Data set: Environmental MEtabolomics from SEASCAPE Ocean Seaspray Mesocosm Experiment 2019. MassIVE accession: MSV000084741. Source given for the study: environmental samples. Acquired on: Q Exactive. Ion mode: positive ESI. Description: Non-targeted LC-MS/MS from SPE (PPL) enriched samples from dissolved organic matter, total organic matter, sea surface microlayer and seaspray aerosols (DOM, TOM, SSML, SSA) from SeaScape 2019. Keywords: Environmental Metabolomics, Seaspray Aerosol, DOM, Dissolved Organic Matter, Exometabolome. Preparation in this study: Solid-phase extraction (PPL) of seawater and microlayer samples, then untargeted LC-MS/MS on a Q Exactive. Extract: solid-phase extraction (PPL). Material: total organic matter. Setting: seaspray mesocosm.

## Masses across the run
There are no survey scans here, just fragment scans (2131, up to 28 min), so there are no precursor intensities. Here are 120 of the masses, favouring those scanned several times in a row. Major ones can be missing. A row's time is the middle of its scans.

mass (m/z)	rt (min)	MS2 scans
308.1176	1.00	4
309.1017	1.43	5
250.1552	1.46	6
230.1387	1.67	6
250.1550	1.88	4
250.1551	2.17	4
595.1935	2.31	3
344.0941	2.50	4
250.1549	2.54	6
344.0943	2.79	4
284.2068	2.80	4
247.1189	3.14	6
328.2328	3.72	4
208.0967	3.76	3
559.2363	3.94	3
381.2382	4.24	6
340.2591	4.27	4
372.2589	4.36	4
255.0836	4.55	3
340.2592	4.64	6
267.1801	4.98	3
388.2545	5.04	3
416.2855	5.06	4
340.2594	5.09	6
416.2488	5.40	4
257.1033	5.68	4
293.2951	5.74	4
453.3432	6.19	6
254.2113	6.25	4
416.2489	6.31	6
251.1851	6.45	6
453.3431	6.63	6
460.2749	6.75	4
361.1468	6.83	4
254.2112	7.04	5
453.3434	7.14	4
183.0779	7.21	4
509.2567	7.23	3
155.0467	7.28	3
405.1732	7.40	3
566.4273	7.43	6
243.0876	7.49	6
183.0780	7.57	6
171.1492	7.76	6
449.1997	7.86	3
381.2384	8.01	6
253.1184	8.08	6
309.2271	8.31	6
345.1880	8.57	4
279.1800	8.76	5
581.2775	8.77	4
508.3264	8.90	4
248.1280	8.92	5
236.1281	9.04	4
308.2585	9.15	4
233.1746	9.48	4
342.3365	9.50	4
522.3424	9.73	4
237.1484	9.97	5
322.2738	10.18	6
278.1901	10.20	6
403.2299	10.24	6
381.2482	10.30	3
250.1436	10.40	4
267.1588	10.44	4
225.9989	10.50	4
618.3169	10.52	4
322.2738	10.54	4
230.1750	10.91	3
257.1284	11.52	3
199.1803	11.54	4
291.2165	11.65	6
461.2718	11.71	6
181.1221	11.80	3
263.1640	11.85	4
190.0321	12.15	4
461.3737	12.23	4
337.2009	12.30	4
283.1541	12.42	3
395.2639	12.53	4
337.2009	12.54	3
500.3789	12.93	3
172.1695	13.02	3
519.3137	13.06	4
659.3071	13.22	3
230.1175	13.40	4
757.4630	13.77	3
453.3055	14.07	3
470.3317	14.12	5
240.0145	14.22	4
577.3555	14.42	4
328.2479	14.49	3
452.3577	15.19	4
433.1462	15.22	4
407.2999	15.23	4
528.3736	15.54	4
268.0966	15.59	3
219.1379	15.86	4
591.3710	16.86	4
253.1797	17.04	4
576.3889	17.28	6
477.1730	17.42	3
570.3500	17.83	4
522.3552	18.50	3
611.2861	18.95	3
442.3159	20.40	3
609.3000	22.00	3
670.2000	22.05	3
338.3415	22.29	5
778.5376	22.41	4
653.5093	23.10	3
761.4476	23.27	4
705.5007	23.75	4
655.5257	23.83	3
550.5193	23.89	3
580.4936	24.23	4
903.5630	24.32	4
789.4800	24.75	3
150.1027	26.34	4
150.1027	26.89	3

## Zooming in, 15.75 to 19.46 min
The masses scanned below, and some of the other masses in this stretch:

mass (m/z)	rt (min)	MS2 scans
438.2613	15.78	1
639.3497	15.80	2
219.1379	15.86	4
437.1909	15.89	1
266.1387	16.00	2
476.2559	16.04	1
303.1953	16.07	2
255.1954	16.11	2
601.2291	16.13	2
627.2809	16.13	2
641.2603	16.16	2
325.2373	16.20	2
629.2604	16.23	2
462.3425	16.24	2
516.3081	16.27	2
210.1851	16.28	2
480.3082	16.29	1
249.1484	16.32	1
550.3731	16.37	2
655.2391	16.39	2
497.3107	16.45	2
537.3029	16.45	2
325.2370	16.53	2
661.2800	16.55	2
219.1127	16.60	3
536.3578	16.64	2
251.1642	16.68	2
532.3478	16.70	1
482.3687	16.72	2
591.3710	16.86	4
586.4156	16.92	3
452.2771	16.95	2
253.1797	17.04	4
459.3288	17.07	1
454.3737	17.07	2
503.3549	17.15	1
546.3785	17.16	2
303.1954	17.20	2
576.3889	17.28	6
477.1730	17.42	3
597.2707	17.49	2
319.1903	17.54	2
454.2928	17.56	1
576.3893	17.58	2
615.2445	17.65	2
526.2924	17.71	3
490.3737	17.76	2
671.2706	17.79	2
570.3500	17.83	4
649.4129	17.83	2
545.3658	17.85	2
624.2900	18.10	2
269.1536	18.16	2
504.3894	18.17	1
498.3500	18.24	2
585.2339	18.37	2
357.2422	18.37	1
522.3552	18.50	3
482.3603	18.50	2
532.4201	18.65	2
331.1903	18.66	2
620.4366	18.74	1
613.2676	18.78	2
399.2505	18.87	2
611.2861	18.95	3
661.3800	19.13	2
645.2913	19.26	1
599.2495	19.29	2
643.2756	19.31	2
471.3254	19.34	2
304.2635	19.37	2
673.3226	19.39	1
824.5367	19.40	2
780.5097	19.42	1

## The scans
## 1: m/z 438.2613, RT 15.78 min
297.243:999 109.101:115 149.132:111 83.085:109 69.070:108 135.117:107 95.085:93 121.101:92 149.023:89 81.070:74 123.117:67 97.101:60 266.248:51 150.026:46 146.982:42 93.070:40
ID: Ion formula C20H41NO7P+; adduct and structure open. Confidence 1.00.
Annotated peaks: 297.243 = C18H33O3+; 266.248 = C17H32NO+; 149.132 = C11H17+; 149.023 = C8H5O3+; 135.117 = C10H15+; 123.117 = C9H15+; 121.101 = C9H13+; 109.101 = C8H13+; 97.101 = C7H13+; 95.085 = C7H11+; 93.070 = C7H9+; 83.085 = C6H11+; 81.070 = C6H9+; 69.070 = C5H9+

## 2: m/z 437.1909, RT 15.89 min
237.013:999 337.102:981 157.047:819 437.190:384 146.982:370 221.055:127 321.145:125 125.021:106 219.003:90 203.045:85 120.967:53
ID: Candidate ion formulas, none certain: C17H35NaO9P+, score 0.74. Top candidate: [M+Na]+ of C17H35O9P. Under C17H35NaO9P+: assigned product ions: 337.102 C11H23NaO8P+, 321.145 C12H27NaO6P+, 237.013 C5H11NaO7P+, 221.055 C6H15NaO5P+, 219.003 C5H9NaO6P+, 203.045 C6H13NaO4P+, 157.047 C5H10NaO4+, 146.982 C2H5NaO4P+, 125.021 C4H6NaO3+.

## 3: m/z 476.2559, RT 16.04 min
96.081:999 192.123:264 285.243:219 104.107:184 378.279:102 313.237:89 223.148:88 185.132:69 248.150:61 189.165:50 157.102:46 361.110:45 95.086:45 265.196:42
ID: Neutral losses: H3PO4 to 378.279. Low-mass fragments fit 104.107 C5H14NO+, 96.081 C6H10N+. Possible markers: 104.107 (choline). Candidate ion formulas, none certain: C26H39NO5P+, score 0.27.

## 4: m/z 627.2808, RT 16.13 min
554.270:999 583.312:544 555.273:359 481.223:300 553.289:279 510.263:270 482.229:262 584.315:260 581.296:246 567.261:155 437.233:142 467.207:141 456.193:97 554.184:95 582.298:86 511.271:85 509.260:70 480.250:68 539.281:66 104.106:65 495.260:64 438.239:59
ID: Ion formula probably C35H39N4O7+. A better scan would help confirm this.

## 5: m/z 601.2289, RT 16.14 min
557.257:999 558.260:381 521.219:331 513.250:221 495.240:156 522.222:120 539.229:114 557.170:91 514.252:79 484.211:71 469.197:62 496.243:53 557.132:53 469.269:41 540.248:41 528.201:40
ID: Ion formula probably C32H33N4O8+. A better scan would help confirm this. Some main peaks are unassigned, so the spectrum may be mixed.

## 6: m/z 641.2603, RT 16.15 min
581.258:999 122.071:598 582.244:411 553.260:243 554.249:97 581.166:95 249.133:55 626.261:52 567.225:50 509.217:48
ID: Ion formula probably C35H37N4O8+. A better scan would help confirm this.

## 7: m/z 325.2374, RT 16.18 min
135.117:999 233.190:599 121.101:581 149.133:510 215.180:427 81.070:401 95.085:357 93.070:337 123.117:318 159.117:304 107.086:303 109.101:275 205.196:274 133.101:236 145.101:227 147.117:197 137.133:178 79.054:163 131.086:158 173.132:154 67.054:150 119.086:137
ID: Probably MG 16:3, C19H32O4, as [M+H]+. Confidence 0.88.
Annotated peaks: 233.190 = C16H25O+ (C3H8O3 lost); 215.180 = C16H23+; 205.196 = C15H25+; 173.132 = C13H17+; 159.117 = C12H15+; 149.133 = C11H17+; 147.117 = C11H15+; 145.101 = C11H13+; 137.133 = C10H17+; 135.117 = C10H15+; 133.101 = C10H13+; 131.086 = C10H11+; 123.117 = C9H15+; 121.101 = C9H13+; 119.086 = C9H11+; 109.101 = C8H13+; 107.086 = C8H11+; 95.085 = C7H11+; 93.070 = C7H9+; 81.070 = C6H9+; 79.054 = C6H7+; 67.054 = C5H7+

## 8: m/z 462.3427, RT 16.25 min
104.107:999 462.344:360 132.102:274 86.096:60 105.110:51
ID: [M+H]+ of C24H47NO7; a weak lead is LDGCC 14:0, CCCCCCCCCCCCCC(=O)OCC(O)COC(OCC[N+](C)(C)C)C(=O)[O-] or something close to it. Confidence 0.63.
Annotated peaks: 462.344 = C24H48NO7+ precursor; 132.102 = C6H14NO2+; 104.107 = C5H14NO+; 86.096 = C5H12N+

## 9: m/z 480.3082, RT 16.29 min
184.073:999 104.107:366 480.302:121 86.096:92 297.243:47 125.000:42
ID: Lipid: LPC 15:1 (C23H46NO7P, [M+H]+). The chain is known only by its carbons and double bonds.
Annotated peaks: 297.243 = C18H33O3+; 184.073 = C5H15NO4P+; 125.000 = C2H6O4P+; 104.107 = C5H14NO+; 86.096 = C5H12N+

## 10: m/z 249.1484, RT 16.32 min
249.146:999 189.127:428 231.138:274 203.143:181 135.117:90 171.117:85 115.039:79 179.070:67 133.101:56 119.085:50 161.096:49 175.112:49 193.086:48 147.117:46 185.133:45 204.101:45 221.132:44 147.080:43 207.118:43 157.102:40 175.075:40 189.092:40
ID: Tentative: Terrecyclic Acid (C15H20O3, [M+H]+), C=C1C(=O)CC2C3CCC(C(=O)O)C12CC3(C)C, or a close isomer.
Annotated peaks: 249.146 = C15H21O3+ precursor; 231.138 = C15H19O2+ (H2O lost); 203.143 = C14H19O+ (CH2O2 lost); 193.086 = C11H13O3+ (C4H8 lost); 189.127 = C13H17O+ (C2H4O2 lost); 185.133 = C14H17+ (CH2O2 + H2O lost); 179.070 = C10H11O3+ (C5H10 lost); 175.112 = C12H15O+ (C3H6O2 lost); 175.075 = C11H11O2+ (C4H10O lost); 171.117 = C13H15+ (C2H6O3 lost); 161.096 = C11H13O+ (C4H8O2 lost); 157.102 = C12H13+ (C3H8O3 lost); 147.117 = C11H15+; 147.080 = C10H11O+; 135.117 = C10H15+; 133.101 = C10H13+; 119.085 = C9H11+

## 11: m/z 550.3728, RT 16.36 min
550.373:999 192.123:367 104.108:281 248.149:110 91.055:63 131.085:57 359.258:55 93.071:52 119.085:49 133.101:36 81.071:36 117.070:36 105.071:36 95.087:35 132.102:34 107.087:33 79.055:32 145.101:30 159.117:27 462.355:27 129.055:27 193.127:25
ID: Ion formula probably C31H52NO7+. Confidence 0.76.
Annotated peaks: 550.373 = C31H52NO7+ precursor; 359.258 = C23H35O3+; 248.149 = C11H22NO5+; 192.123 = C8H18NO4+; 159.117 = C12H15+; 145.101 = C11H13+; 133.101 = C10H13+; 132.102 = C6H14NO2+; 131.085 = C10H11+; 129.055 = C6H9O3+; 119.085 = C9H11+; 117.070 = C9H9+

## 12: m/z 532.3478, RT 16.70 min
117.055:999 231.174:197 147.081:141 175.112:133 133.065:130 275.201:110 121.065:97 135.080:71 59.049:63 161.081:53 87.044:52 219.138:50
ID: Likely formula C27H46O9 ([M+NH4]+, ion C27H50NO9+). Confidence 0.98. Likely class: Benzene and substituted derivatives.
Annotated peaks: 275.201 = C18H27O2+; 231.174 = C16H23O+; 219.138 = C14H19O2+; 175.112 = C12H15O+; 161.081 = C7H13O4+; 147.081 = C10H11O+; 135.080 = C9H11O+; 133.065 = C9H9O+; 121.065 = C8H9O+; 117.055 = C5H9O3+; 87.044 = C4H7O2+; 59.049 = C3H7O+

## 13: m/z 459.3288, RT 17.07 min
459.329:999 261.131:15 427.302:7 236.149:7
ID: [M+Na]+ of C23H48O7; a weak lead is CCCCCCCCCCCOCCOCCOCCOCCOCCOCCO or something close to it. Another ion of the same compound would help confirm this. Confidence 0.52.
Annotated peaks: 459.329 = C23H48NaO7+ precursor; 427.302 = C22H44NaO6+ (CH4O lost); 261.131 = C10H22NaO6+

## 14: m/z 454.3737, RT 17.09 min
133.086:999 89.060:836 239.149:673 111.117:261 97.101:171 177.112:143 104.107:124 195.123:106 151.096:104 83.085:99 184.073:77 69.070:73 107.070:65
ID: Comes out with scan 13, and the two masses fit one molecule, C23H48O7, as [M+Na]+ there and [M+NH4]+ here. [M+NH4]+ of C23H48O7; a weak lead is CCCCCCCCCCCOCCOCCOCCOCCOCCOCCO or something close to it. Confidence 0.53.
Annotated peaks: 239.149 = C10H23O6+; 195.123 = C8H19O5+; 177.112 = C8H17O4+; 151.096 = C6H15O4+; 133.086 = C6H13O3+; 111.117 = C8H15+; 107.070 = C4H11O3+; 97.101 = C7H13+; 89.060 = C4H9O2+; 83.085 = C6H11+; 69.070 = C5H9+

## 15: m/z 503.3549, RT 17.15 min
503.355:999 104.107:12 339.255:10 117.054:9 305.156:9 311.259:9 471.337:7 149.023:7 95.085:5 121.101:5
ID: Ion formula C25H52NaO8+; adduct and structure open. Another ion of the same compound would help confirm this.

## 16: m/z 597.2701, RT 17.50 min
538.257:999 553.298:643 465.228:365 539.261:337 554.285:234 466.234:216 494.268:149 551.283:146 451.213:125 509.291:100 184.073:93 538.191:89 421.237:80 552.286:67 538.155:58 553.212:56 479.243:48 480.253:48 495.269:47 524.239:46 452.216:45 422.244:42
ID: Likely formula C34H36N4O6 ([M+H]+, ion C34H37N4O6+). Confidence 0.95.
Annotated peaks: 509.291 = C32H37N4O2+ (C2O4 lost); 494.268 = C33H36NO3+; 480.253 = C32H34NO3+; 466.234 = C26H32N3O5+; 465.228 = C29H29N4O2+; 451.213 = C28H27N4O2+; 422.244 = C25H32N3O3+

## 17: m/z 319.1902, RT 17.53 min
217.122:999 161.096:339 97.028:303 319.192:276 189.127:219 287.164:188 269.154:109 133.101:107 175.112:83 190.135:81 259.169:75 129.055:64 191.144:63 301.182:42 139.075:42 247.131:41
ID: Ion formula C19H27O4+; adduct and structure open. Confidence 1.00.
Annotated peaks: 319.192 = C19H27O4+ precursor; 287.164 = C18H23O3+ (CH4O lost); 269.154 = C18H21O2+; 259.169 = C17H23O2+ (C2H4O2 lost); 217.122 = C14H17O2+; 191.144 = C13H19O+; 189.127 = C13H17O+; 175.112 = C12H15O+; 161.096 = C11H13O+; 139.075 = C8H11O2+; 133.101 = C10H13+; 129.055 = C6H9O3+; 97.028 = C5H5O2+

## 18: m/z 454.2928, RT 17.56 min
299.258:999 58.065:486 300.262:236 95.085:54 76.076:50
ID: Likely formula C21H44NO7P ([M+H]+, ion C21H45NO7P+). Confidence 0.98.
Annotated peaks: 299.258 = C18H35O3+; 95.085 = C7H11+; 76.076 = C3H10NO+; 58.065 = C3H8N+
Possible structures for C21H44NO7P [M+H]+ (probability): CCC(C)CCCCCCCCCCC(=O)OCC(O)COP(=O)(O)OCCNC, p=0.14; CCCCCCCCCCCCCCC(=O)OCC(O)COP(=O)(O)OCCNC (in silico), p=0.12; other, p=0.74

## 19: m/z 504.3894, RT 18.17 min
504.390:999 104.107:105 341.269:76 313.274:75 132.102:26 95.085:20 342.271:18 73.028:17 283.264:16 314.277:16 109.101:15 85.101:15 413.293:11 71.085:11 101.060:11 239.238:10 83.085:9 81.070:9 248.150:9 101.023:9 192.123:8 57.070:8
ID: Candidate ion formulas, none certain: C27H54NO7+, score 0.79. Under C27H54NO7+: fragment formulas: 341.269 C20H37O4+, 313.274 C19H37O3+, 283.264 C18H35O2+, 248.150 C11H22NO5+, 239.238 C16H31O+, 192.123 C8H18NO4+, 109.101 C8H13+, 101.060 C5H9O2+, 101.023 C4H5O3+, 95.085 C7H11+, 85.101 C6H13+, 83.085 C6H11+, 81.070 C6H9+, 73.028 C3H5O2+, 71.085 C5H11+, 57.070 C4H9+.

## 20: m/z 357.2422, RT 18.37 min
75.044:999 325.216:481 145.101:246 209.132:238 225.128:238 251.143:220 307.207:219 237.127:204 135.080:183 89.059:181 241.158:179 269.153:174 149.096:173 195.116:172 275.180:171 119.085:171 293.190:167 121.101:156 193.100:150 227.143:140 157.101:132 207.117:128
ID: Ion formula C23H33O3+; adduct and structure open. Confidence 0.99.
Annotated peaks: 325.216 = C22H29O2+ (CH4O lost); 293.190 = C21H25O+; 275.180 = C21H23+; 269.153 = C18H21O2+ (C5H12O lost); 241.158 = C17H21O+; 227.143 = C16H19O+; 225.128 = C16H17O+; 209.132 = C16H17+; 195.116 = C15H15+; 193.100 = C15H13+; 157.101 = C12H13+; 149.096 = C10H13O+; 145.101 = C11H13+; 135.080 = C9H11O+; 121.101 = C9H13+; 119.085 = C9H11+; 75.044 = C3H7O2+

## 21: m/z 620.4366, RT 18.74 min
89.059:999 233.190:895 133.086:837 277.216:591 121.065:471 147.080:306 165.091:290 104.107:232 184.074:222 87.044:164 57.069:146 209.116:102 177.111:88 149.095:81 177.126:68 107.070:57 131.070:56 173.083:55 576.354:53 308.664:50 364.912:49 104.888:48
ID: Ion formula C32H62NO10+; adduct and structure open. Confidence 0.99.
Annotated peaks: 277.216 = C18H29O2+; 233.190 = C16H25O+; 177.126 = C12H17O+; 165.091 = C10H13O2+; 149.095 = C10H13O+; 147.080 = C10H11O+; 133.086 = C6H13O3+; 131.070 = C6H11O3+; 121.065 = C8H9O+; 107.070 = C4H11O3+; 89.059 = C4H9O2+; 87.044 = C4H7O2+; 57.069 = C4H9+

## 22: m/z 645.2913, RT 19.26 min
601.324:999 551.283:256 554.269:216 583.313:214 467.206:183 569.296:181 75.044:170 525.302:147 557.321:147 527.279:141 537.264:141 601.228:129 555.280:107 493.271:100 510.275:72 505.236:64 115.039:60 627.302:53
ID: Low-mass fragments fit 115.039 C5H7O3+, 75.044 C3H7O2+.

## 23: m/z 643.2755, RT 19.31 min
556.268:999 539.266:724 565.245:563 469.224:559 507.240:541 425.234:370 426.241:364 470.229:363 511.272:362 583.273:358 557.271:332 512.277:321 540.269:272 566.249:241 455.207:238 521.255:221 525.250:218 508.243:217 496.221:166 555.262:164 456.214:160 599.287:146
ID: Likely formula C35H38N4O8 ([M+H]+, ion C35H39N4O8+). Confidence 0.79. Likely class: Tetrapyrroles and derivatives.
Annotated peaks: 599.287 = C34H39N4O6+ (CO2 lost); 565.245 = C33H33N4O5+ (C2H6O3 lost); 556.268 = C34H38NO6+ (CHN3O2 lost); 555.262 = C34H37NO6+•; 539.266 = C32H35N4O4+; 512.277 = C31H36N4O3+•; 511.272 = C33H37NO4+•; 507.240 = C31H31N4O3+; 496.221 = C27H32N2O7+•; 470.229 = C25H32N3O6+; 469.224 = C28H29N4O3+; 456.214 = C24H30N3O6+; 425.234 = C27H29N4O+

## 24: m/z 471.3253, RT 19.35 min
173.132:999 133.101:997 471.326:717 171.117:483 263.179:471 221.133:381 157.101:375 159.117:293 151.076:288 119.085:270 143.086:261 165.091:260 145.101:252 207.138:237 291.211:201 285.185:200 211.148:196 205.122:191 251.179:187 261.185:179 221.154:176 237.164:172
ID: Level 4: C33H43O2+.
Annotated peaks: 471.326 = C33H43O2+ precursor; 291.211 = C22H27+; 285.185 = C19H25O2+; 263.179 = C20H23+; 261.185 = C17H25O2+; 251.179 = C19H23+; 237.164 = C18H21+; 221.154 = C14H21O2+; 221.133 = C17H17+; 211.148 = C16H19+; 207.138 = C13H19O2+; 205.122 = C13H17O2+; 173.132 = C13H17+; 171.117 = C13H15+; 165.091 = C10H13O2+; 159.117 = C12H15+; 157.101 = C12H13+; 151.076 = C9H11O2+; 145.101 = C11H13+; 143.086 = C11H11+; 133.101 = C10H13+; 119.085 = C9H11+

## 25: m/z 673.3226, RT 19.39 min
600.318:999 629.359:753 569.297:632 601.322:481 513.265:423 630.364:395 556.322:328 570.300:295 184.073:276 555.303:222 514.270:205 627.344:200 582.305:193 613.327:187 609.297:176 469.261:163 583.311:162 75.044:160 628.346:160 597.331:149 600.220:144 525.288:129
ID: Low-mass fragments fit 75.044 C3H7O2+.

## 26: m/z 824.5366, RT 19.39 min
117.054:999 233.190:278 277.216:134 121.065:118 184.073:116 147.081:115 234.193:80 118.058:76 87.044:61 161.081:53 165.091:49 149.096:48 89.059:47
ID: Ion formula probably C41H78NO15+. Confidence 0.51.
Annotated peaks: 277.216 = C18H29O2+; 233.190 = C16H25O+; 165.091 = C10H13O2+; 161.081 = C7H13O4+; 149.096 = C10H13O+; 147.081 = C10H11O+; 121.065 = C8H9O+; 117.054 = C5H9O3+; 89.059 = C4H9O2+; 87.044 = C4H7O2+

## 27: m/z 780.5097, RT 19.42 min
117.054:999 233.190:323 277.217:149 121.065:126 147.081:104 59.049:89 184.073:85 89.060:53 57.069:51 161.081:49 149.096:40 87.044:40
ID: Likely formula C39H70O14 ([M+NH4]+, ion C39H74NO14+). Confidence 0.97.
Annotated peaks: 277.217 = C18H29O2+; 233.190 = C16H25O+; 161.081 = C7H13O4+; 149.096 = C10H13O+; 147.081 = C10H11O+; 121.065 = C8H9O+; 117.054 = C5H9O3+; 89.060 = C4H9O2+; 87.044 = C4H7O2+; 59.049 = C3H7O+; 57.069 = C4H9+
Possible structures for C39H70O14 [M+NH4]+ (probability): CCCCCCCCc1ccc(OCCOCCOCCOCCOCCOCCOCCOCCOCCOCCOCCOCC(=O)OC)cc1, p=0.16; COC(=O)COCCOCCOCCOCCOCCOCCOCCOCCOCCOCCOCCOc1ccc(C(C)(C)CC(C)(C)C)cc1 (in silico), p=0.06; other, p=0.78

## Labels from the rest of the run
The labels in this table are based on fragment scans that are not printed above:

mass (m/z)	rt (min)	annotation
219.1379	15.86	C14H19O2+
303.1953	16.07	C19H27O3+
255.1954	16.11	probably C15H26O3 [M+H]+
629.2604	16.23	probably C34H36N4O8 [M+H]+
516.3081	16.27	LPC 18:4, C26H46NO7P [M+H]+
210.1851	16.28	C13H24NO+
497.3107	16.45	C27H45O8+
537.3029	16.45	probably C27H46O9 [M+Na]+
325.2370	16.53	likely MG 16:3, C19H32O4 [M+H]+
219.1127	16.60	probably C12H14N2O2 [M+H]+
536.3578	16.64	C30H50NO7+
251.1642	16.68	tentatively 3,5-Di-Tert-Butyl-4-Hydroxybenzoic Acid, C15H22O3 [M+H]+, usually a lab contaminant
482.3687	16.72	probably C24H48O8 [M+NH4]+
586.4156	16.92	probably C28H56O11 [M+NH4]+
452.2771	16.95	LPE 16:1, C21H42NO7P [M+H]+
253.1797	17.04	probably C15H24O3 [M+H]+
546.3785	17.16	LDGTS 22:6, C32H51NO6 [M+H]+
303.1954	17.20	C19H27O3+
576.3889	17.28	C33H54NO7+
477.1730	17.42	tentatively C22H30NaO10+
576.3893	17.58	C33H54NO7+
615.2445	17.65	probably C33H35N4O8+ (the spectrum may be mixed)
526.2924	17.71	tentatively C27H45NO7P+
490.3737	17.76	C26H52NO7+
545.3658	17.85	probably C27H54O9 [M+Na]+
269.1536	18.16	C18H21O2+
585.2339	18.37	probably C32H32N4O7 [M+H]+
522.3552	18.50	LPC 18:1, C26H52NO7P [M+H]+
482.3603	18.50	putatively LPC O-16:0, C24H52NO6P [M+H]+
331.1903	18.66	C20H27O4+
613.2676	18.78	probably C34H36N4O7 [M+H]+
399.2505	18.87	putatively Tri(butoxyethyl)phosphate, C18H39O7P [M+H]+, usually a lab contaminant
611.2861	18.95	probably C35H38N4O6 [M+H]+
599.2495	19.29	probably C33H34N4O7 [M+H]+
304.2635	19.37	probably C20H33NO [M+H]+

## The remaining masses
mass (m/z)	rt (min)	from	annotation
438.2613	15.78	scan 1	C20H41NO7P+
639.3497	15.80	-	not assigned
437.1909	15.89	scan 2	not assigned
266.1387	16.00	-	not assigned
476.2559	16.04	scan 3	not assigned
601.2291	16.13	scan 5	tentatively C32H33N4O8+ (the spectrum may be mixed)
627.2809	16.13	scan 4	tentatively C35H39N4O7+
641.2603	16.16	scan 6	tentatively C35H37N4O8+
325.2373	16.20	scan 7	likely MG 16:3, C19H32O4 [M+H]+
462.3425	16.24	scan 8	tentatively LDGCC 14:0 or an isomer, C24H47NO7 [M+H]+
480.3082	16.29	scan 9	LPC 15:1, C23H46NO7P [M+H]+
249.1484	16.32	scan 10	tentatively Terrecyclic Acid or an isomer, C15H20O3 [M+H]+
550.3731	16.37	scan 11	tentatively C31H52NO7+
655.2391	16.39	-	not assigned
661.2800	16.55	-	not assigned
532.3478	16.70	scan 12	probably C27H46O9 [M+NH4]+
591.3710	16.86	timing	probably [M+Na]+ of the molecule that gives 586.4156 (C28H56O11)
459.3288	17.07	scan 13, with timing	probably [M+Na]+ of the molecule that gives 454.3737 (tentatively CCCCCCCCCCCOCCOCCOCCOCCOCCOCCO or an isomer), usually a lab contaminant
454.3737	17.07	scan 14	tentatively CCCCCCCCCCCOCCOCCOCCOCCOCCOCCO or an isomer, C23H48O7 [M+NH4]+, usually a lab contaminant
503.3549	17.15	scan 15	probably C25H52NaO8+
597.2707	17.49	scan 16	probably C34H36N4O6 [M+H]+
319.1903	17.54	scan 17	C19H27O4+
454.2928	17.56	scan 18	probably C21H44NO7P [M+H]+
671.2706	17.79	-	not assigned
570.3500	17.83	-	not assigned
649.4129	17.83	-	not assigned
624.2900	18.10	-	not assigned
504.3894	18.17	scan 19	not assigned
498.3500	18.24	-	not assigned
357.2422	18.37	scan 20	C23H33O3+
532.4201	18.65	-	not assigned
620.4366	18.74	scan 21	C32H62NO10+
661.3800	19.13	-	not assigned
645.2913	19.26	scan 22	not assigned
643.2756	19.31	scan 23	probably C35H38N4O8 [M+H]+
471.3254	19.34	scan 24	C33H43O2+
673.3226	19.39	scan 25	not assigned
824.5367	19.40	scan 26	tentatively C41H78NO15+, in a PEG-type series, so probably a contaminant
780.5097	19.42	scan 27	probably C39H70O14 [M+NH4]+, in a PEG-type series, so probably a contaminant

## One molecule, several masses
- At 16.92 min, 2 masses probably come from one molecule, C28H56O11: 586.4156 [M+NH4]+ and 591.3710 [M+Na]+.
- At 17.07 min, 2 masses probably come from one molecule, tentatively CCCCCCCCCCCOCCOCCOCCOCCOCCOCCO or an isomer (C23H48O7), usually a lab contaminant: 454.3737 [M+NH4]+ and 459.3288 [M+Na]+.